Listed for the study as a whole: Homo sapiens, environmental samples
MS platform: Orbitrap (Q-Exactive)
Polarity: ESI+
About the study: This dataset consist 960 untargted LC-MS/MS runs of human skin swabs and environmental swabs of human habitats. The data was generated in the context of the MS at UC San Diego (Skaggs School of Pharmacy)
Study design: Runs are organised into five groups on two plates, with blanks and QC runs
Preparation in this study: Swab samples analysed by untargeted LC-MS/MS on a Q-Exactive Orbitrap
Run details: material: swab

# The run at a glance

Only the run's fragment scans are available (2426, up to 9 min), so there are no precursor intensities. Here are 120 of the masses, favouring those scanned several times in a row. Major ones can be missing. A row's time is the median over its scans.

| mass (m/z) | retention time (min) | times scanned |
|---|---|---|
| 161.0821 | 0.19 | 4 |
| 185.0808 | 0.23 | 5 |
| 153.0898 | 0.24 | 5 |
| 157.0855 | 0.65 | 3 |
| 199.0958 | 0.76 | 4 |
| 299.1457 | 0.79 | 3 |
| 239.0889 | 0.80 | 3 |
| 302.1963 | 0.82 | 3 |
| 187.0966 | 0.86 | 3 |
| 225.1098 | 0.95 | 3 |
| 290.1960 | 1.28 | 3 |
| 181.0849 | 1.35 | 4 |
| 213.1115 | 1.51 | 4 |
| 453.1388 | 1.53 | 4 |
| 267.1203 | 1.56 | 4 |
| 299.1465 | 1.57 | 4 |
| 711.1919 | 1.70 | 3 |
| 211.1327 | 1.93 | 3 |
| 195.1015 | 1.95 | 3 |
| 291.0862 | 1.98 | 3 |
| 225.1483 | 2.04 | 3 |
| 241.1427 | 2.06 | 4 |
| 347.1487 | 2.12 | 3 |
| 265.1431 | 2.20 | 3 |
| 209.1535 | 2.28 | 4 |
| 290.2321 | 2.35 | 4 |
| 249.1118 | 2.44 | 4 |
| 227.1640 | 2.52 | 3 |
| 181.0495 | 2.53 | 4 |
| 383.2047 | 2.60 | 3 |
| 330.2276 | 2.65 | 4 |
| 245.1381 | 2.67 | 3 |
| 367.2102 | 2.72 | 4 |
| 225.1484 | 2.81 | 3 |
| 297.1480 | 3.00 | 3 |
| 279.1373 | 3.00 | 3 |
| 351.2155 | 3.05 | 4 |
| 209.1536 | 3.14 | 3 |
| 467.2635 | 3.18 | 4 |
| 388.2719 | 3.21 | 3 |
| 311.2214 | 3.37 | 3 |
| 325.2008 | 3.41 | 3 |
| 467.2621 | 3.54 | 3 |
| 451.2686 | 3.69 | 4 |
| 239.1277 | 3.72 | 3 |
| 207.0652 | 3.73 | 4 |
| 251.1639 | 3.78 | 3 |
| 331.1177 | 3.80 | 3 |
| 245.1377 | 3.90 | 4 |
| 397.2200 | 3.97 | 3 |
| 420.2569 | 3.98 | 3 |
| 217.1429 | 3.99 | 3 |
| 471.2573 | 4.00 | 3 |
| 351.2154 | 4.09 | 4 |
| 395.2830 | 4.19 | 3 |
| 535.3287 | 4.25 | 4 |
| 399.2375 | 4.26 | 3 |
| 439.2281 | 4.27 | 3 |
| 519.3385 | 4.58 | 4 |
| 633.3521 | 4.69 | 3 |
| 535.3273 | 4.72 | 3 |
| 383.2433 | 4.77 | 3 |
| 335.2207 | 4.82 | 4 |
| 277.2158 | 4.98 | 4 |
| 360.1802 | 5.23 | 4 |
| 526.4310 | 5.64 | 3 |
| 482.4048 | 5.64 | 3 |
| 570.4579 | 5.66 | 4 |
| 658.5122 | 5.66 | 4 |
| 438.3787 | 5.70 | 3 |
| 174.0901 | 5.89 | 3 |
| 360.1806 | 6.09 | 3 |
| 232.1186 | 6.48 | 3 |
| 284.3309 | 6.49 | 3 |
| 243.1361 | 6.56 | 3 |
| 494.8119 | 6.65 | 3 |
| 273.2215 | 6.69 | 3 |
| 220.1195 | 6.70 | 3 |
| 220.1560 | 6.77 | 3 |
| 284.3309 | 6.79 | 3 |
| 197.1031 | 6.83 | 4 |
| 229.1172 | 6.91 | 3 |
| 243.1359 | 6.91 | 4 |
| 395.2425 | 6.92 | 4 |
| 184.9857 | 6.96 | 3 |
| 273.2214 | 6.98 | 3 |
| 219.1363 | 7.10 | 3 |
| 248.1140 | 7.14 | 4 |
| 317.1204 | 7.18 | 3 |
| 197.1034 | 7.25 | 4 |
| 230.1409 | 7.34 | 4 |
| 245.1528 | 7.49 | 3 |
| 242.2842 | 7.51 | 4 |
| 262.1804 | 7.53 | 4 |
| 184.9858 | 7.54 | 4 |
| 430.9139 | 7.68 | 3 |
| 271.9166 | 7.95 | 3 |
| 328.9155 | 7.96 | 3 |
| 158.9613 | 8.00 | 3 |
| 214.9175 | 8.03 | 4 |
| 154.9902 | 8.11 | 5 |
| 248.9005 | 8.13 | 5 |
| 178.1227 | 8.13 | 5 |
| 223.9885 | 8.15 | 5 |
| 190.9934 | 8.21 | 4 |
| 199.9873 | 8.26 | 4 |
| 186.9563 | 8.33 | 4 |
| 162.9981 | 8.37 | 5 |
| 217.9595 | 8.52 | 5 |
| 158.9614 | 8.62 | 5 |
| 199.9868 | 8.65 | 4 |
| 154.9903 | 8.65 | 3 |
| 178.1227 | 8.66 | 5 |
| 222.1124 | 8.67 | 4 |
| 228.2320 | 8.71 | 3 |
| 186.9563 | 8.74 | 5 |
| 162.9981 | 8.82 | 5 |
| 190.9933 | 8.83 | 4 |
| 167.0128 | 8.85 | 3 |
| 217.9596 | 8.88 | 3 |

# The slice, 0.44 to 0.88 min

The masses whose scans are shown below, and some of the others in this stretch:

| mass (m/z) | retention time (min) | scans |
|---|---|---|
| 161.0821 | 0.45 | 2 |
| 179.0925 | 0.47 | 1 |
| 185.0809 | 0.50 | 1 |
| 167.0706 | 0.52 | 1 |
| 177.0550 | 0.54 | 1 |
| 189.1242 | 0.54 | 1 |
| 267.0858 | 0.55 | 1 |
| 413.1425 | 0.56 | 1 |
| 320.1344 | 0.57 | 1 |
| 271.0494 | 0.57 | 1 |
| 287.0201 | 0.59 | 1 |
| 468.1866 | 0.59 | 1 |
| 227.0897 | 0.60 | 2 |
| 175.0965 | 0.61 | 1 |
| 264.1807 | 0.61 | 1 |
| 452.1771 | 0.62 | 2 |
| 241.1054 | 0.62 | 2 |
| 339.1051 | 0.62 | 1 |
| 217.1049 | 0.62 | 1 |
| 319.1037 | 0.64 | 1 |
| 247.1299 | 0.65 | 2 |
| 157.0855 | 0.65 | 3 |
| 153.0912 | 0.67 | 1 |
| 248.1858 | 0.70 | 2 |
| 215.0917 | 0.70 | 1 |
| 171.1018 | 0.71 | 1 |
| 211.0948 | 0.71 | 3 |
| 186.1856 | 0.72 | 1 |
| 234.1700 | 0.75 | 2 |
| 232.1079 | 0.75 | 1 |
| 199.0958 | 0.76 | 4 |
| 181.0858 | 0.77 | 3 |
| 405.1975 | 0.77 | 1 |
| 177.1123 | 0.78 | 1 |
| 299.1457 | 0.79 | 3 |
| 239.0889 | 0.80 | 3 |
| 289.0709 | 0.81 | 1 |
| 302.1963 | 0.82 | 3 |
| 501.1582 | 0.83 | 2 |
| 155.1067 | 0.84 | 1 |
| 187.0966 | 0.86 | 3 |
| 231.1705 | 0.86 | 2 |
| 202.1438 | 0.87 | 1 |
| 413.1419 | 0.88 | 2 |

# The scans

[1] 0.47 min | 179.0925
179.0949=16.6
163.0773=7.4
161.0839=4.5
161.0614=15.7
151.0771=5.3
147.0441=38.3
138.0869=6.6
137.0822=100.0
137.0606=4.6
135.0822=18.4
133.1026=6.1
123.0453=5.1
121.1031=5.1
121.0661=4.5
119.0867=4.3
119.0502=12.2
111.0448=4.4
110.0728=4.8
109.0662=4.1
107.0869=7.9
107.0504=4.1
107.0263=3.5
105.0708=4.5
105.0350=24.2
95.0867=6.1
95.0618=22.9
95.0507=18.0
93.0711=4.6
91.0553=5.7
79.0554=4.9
Tentative composition C8H11N4O+. This scan alone may not settle the call.

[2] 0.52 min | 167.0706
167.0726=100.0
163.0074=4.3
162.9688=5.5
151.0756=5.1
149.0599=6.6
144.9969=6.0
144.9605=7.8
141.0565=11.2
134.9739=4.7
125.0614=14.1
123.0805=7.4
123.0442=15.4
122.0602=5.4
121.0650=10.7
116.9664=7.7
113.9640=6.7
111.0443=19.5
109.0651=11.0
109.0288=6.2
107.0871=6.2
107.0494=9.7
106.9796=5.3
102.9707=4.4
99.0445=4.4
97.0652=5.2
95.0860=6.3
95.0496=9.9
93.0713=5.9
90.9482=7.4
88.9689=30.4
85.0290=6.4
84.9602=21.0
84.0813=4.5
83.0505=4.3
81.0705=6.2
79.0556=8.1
Neutral losses: H2O to 149.0599, C2H2O to 125.0614, CH2O2 to 121.0650, C2H4O2 to 107.0494. By mass alone: 123.0442 C7H7O2+, 122.0602 C7H8NO+, 121.0650 C8H9O+, 111.0443 C6H7O2+, 109.0651 C7H9O+, 109.0288 C6H5O2+, 107.0494 C7H7O+, 99.0445 C5H7O2+, 97.0652 C6H9O+, 95.0860 C7H11+, 95.0496 C6H7O+, 85.0290 C4H5O2+, 81.0705 C6H9+. Formula: undetermined. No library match.

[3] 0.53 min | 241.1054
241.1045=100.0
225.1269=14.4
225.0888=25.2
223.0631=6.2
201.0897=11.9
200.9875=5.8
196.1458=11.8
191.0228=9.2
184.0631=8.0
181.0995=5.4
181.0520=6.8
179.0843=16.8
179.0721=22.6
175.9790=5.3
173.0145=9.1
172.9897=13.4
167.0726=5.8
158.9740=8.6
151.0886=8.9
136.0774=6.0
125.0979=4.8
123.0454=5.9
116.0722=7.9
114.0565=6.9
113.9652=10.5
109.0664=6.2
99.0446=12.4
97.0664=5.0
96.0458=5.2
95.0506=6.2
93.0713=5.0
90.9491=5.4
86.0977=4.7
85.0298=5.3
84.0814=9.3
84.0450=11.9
By mass alone: 99.0446 C5H7O2+, 84.0814 C5H10N+, 84.0450 C4H6NO+. Possible markers: 84.0814 (lysine or pipecolate immonium), 84.0450 (glutamate or glutamine fragment). Formula: undetermined. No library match.

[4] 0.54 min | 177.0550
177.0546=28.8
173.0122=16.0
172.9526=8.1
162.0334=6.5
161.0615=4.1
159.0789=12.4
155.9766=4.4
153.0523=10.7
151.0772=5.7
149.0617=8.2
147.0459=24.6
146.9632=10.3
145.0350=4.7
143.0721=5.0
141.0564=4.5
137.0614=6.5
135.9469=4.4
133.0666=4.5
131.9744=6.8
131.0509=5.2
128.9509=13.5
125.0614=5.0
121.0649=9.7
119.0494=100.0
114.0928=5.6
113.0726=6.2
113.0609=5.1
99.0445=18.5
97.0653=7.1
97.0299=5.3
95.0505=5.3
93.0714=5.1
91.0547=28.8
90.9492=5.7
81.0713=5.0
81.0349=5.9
Tentative composition C10H9O3+. Estimated probability 0.77.
Peak formulas, by exact mass:
- 177.0546 = precursor
- 121.0649 = C8H9O+
- 119.0494 = C8H7O+
- 91.0547 = C7H7+

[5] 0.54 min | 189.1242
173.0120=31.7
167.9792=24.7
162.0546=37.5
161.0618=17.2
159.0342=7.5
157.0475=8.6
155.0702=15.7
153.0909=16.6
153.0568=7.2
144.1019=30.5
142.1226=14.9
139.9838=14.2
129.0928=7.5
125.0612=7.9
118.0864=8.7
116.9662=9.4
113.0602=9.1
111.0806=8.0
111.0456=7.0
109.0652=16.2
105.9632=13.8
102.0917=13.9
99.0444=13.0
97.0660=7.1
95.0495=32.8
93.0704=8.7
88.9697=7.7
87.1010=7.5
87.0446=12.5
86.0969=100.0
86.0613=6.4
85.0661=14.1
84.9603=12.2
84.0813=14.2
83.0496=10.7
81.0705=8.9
Ion C8H17N2O3+, likely [M+H]+ of C8H16N2O3; structure open. Estimated probability 0.90. Likely class: Carboxylic acids and derivatives. This scan alone may not settle the call.
Ranked candidates for C8H16N2O3 [M+H]+:
- Gly-Leu, CC(C)CC(NC(=O)CN)C(=O)O: 0.18
- Gly-Ile, CCC(C)C(NC(=O)CN)C(=O)O: 0.14
- other: 0.68
Peak formulas, by exact mass:
- 144.1019 = C7H14NO2+
- 118.0864 = C5H12NO2+
- 113.0602 = C6H9O2+
- 111.0806 = C7H11O+
- 109.0652 = C7H9O+
- 102.0917 = C5H12NO+
- 99.0444 = C5H7O2+
- 95.0495 = C6H7O+
- 93.0704 = C7H9+
- 87.0446 = C4H7O2+
- 86.0969 = C5H12N+
- 84.0813 = C5H10N+
- 83.0496 = C5H7O+
- 81.0705 = C6H9+

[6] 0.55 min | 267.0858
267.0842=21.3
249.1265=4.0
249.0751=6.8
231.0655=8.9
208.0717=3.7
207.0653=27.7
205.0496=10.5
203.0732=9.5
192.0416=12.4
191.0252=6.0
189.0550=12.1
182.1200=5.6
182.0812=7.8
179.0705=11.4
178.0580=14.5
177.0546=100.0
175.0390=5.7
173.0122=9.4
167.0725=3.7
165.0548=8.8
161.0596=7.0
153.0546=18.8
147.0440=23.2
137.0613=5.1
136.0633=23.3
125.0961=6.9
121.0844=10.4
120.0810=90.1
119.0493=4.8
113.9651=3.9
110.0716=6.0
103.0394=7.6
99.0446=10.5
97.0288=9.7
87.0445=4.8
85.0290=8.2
Neutral losses: C2H4O2 to 207.0653. By mass alone: 153.0546 C8H9O3+, 120.0810 C8H10N+, 103.0394 C4H7O3+, 99.0446 C5H7O2+, 97.0288 C5H5O2+, 85.0290 C4H5O2+. Possible markers: 120.0810 (phenylalanine immonium). Formula: undetermined. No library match.

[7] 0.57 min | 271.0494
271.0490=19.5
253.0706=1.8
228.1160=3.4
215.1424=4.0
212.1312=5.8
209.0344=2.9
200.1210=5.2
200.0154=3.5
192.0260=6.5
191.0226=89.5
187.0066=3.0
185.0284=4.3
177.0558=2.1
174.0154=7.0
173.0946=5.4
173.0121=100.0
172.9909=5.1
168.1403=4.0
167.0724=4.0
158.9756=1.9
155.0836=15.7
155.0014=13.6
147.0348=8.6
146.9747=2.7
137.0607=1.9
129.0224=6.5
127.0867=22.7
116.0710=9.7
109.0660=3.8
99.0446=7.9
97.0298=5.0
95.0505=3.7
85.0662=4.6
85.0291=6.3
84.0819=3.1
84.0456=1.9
By mass alone: 127.0867 C6H11N2O+, 116.0710 C5H10NO2+, 99.0446 C5H7O2+, 85.0291 C4H5O2+. Formula candidates: C8H17O6P2+, score 0.37. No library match.

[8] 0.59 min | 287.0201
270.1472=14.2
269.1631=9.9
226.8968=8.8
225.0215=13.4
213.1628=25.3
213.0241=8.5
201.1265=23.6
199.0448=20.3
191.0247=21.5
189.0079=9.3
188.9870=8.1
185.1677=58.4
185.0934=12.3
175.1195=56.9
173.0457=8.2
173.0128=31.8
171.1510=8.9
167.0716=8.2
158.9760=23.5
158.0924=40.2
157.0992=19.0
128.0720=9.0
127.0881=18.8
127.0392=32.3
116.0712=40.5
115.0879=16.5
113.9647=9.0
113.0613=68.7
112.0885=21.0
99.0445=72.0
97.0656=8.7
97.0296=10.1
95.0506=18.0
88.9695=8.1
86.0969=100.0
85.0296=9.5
By mass alone: 86.0969 C5H12N+. Possible markers: 86.0969 (leucine or isoleucine immonium). Formula: undetermined. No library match.

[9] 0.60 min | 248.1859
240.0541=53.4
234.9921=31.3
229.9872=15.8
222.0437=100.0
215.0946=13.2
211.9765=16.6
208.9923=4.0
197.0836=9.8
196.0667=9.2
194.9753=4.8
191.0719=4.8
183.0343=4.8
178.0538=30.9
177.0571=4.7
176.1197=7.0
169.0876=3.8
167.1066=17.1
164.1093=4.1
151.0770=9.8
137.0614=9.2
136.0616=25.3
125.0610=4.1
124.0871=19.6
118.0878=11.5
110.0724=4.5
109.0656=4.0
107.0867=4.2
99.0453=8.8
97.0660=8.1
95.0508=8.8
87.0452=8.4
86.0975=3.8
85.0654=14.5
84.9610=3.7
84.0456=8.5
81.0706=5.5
Tentative composition C12H26NO4+. This scan alone may not settle the call. Much of the strong signal is not assigned to this ion.

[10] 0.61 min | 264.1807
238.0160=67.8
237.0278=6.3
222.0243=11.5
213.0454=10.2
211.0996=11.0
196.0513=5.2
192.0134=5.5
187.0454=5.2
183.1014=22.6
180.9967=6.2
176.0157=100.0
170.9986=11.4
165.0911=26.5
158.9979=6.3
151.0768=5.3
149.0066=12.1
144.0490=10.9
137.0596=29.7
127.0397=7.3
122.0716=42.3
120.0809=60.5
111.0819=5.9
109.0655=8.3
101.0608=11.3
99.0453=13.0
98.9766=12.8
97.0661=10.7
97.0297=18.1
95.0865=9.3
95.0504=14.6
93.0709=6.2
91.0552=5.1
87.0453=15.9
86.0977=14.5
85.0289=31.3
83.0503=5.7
Tentative composition C12H26NO5+. This ion alone may not settle the call.

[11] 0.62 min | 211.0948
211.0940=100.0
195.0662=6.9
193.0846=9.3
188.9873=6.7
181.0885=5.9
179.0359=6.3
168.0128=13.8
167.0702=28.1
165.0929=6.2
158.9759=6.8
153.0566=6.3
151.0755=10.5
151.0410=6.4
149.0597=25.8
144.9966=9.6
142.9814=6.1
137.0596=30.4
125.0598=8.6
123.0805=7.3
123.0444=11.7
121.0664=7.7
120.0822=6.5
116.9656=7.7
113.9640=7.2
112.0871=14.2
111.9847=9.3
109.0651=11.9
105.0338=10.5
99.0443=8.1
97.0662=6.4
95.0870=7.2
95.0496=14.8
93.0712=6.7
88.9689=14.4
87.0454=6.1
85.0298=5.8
Neutral losses: H2O to 193.0846. By mass alone: 125.0598 C7H9O2+, 123.0444 C7H7O2+, 112.0871 C5H10N3+, 99.0443 C5H7O2+. Formula: undetermined. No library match.

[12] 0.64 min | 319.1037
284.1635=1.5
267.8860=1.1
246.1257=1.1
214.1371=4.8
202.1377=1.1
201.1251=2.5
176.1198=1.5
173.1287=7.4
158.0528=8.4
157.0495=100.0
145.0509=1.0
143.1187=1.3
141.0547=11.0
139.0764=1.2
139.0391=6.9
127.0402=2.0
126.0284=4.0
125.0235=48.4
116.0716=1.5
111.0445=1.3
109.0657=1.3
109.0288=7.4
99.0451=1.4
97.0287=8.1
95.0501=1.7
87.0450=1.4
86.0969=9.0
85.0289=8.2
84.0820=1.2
By mass alone: 173.1287 C8H17N2O2+, 141.0547 C7H9O3+, 139.0391 C7H7O3+, 125.0235 C6H5O3+, 109.0288 C6H5O2+, 97.0287 C5H5O2+, 86.0969 C5H12N+, 85.0289 C4H5O2+. Formula: undetermined. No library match.

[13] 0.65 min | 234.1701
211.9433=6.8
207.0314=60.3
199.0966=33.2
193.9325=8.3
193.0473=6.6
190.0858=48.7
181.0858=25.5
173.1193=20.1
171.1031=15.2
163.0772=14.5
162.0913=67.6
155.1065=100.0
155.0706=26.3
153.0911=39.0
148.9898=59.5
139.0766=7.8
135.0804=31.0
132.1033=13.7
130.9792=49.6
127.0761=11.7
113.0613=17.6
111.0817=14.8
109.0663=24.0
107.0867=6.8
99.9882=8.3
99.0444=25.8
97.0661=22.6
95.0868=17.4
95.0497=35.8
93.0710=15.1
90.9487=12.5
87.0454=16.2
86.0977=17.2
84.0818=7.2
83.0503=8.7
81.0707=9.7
Ion C11H24NO4+, likely [M+NH4]+ of C11H20O4; structure open. Much of the strong signal is not assigned to this ion.

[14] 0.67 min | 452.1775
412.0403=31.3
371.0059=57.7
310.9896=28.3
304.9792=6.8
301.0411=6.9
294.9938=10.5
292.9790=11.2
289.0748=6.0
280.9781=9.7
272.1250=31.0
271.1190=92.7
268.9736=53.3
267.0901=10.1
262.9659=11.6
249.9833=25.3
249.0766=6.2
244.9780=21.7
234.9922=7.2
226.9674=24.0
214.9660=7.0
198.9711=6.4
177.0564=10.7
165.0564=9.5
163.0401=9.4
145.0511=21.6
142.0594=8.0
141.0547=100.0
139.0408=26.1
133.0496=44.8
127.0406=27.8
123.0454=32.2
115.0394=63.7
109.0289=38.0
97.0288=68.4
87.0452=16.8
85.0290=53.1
Tentative composition C18H30NO12+. Estimated probability 0.87.
Peak formulas, by exact mass:
- 301.0411 = C8H13O12+
- 294.9938 = C8H7O12+
- 280.9781 = C7H5O12+
- 271.1190 = C13H19O6+
- 249.9833 = C6H4NO10+
- 141.0547 = C7H9O3+
- 133.0496 = C5H9O4+
- 115.0394 = C5H7O3+
- 109.0289 = C6H5O2+
- 97.0288 = C5H5O2+
- 85.0290 = C4H5O2+

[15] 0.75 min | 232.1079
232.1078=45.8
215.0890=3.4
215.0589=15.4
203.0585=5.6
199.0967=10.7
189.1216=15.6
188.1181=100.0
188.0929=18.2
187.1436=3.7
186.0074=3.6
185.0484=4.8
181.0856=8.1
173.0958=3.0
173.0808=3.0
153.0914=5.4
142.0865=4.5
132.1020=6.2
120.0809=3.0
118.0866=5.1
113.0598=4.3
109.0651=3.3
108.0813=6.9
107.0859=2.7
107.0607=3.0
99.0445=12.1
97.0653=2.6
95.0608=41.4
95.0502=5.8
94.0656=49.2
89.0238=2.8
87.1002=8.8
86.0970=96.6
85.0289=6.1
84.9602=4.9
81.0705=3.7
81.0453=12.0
Tentative composition C12H14N3O2+. The call may need more than this one scan. Estimated probability 0.82.
Peak formulas, by exact mass:
- 232.1078 = precursor
- 188.1181 = C11H14N3+
- 113.0598 = C6H9O2+
- 108.0813 = C7H10N+
- 99.0445 = C5H7O2+
- 95.0608 = C5H7N2+
- 95.0502 = C6H7O+
- 94.0656 = C6H8N+
- 85.0289 = C4H5O2+
- 81.0453 = C4H5N2+

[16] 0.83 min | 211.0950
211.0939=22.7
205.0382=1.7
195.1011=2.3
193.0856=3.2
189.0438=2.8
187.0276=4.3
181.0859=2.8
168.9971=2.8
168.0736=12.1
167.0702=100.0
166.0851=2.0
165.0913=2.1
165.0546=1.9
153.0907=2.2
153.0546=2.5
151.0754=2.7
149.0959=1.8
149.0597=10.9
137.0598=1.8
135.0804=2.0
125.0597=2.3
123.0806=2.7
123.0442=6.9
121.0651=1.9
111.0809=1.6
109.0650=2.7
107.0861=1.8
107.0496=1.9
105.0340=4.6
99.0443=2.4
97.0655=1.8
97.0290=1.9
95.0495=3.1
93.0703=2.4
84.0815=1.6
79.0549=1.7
Tentative composition C9H16NaO4+. This scan alone may not settle the call.

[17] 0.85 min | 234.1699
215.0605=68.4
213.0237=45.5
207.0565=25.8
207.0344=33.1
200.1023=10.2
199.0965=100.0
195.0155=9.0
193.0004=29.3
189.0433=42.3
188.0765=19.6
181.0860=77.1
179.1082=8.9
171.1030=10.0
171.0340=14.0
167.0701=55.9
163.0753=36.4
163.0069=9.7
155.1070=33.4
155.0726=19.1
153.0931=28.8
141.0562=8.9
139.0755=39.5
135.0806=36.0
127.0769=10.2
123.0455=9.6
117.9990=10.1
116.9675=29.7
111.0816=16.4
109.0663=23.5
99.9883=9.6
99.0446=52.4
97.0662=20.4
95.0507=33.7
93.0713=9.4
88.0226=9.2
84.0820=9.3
Tentative composition C11H24NO4+. This scan alone may not settle the call. Much of the strong signal is not assigned to this ion.

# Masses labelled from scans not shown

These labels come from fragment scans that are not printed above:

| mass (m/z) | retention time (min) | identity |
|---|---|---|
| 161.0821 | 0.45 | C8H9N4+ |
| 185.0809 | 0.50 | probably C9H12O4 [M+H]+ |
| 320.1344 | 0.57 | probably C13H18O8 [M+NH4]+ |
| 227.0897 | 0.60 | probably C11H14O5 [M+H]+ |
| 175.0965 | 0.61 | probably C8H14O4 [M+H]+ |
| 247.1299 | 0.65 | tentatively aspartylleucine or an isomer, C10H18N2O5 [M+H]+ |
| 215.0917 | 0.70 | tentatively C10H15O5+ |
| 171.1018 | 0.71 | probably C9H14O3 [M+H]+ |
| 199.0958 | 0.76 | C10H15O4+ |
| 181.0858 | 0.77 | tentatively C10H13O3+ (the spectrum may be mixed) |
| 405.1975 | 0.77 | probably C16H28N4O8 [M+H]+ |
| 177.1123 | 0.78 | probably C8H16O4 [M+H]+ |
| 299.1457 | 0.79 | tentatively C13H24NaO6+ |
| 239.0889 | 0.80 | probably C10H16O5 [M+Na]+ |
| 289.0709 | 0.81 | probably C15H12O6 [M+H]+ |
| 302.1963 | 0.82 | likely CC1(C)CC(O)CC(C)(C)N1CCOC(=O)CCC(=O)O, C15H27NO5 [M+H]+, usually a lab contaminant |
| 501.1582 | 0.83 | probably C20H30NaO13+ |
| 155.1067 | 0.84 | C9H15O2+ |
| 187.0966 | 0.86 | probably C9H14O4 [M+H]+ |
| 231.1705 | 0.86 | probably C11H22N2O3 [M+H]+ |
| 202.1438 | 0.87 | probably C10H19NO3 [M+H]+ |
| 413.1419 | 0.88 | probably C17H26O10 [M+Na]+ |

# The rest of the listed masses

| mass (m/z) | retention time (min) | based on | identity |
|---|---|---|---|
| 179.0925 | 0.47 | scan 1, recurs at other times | tentatively C8H11N4O+ (perhaps background, or a peak's tail) |
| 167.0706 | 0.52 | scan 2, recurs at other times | unknown (perhaps background, or a peak's tail) |
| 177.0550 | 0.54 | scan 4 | tentatively C10H9O3+ |
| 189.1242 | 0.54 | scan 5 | probably C8H16N2O3 [M+H]+ |
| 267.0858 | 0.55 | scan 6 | unknown |
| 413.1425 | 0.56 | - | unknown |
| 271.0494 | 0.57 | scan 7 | unknown |
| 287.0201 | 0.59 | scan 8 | unknown |
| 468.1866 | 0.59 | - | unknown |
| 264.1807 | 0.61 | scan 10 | tentatively C12H26NO5+ |
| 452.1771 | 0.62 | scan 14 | tentatively C18H30NO12+ |
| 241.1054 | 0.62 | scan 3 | unknown |
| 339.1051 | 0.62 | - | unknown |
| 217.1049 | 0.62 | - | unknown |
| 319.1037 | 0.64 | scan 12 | unknown |
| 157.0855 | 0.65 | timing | probably [M+H-H2O]+ of the molecule that gives 175.0965 (C8H14O4) |
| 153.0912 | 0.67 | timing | probably [M+H-H2O]+ of the molecule that gives 171.1018 (C9H14O3) |
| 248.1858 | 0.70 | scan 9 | tentatively C12H26NO4+ (the spectrum may be mixed) |
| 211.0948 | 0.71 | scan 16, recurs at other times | tentatively C9H16NaO4+ (perhaps background, or a peak's tail) |
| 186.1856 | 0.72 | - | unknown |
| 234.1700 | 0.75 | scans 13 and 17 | probably C11H20O4 [M+NH4]+ (the spectrum may be mixed) |
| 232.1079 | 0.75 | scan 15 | tentatively C12H14N3O2+ |

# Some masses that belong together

- At 0.61 min, 2 masses probably come from one molecule, C8H14O4: 175.0965 [M+H]+ and 157.0855 [M+H-H2O]+.
- At 0.71 min, 2 masses probably come from one molecule, C9H14O3: 171.1018 [M+H]+ and 153.0912 [M+H-H2O]+.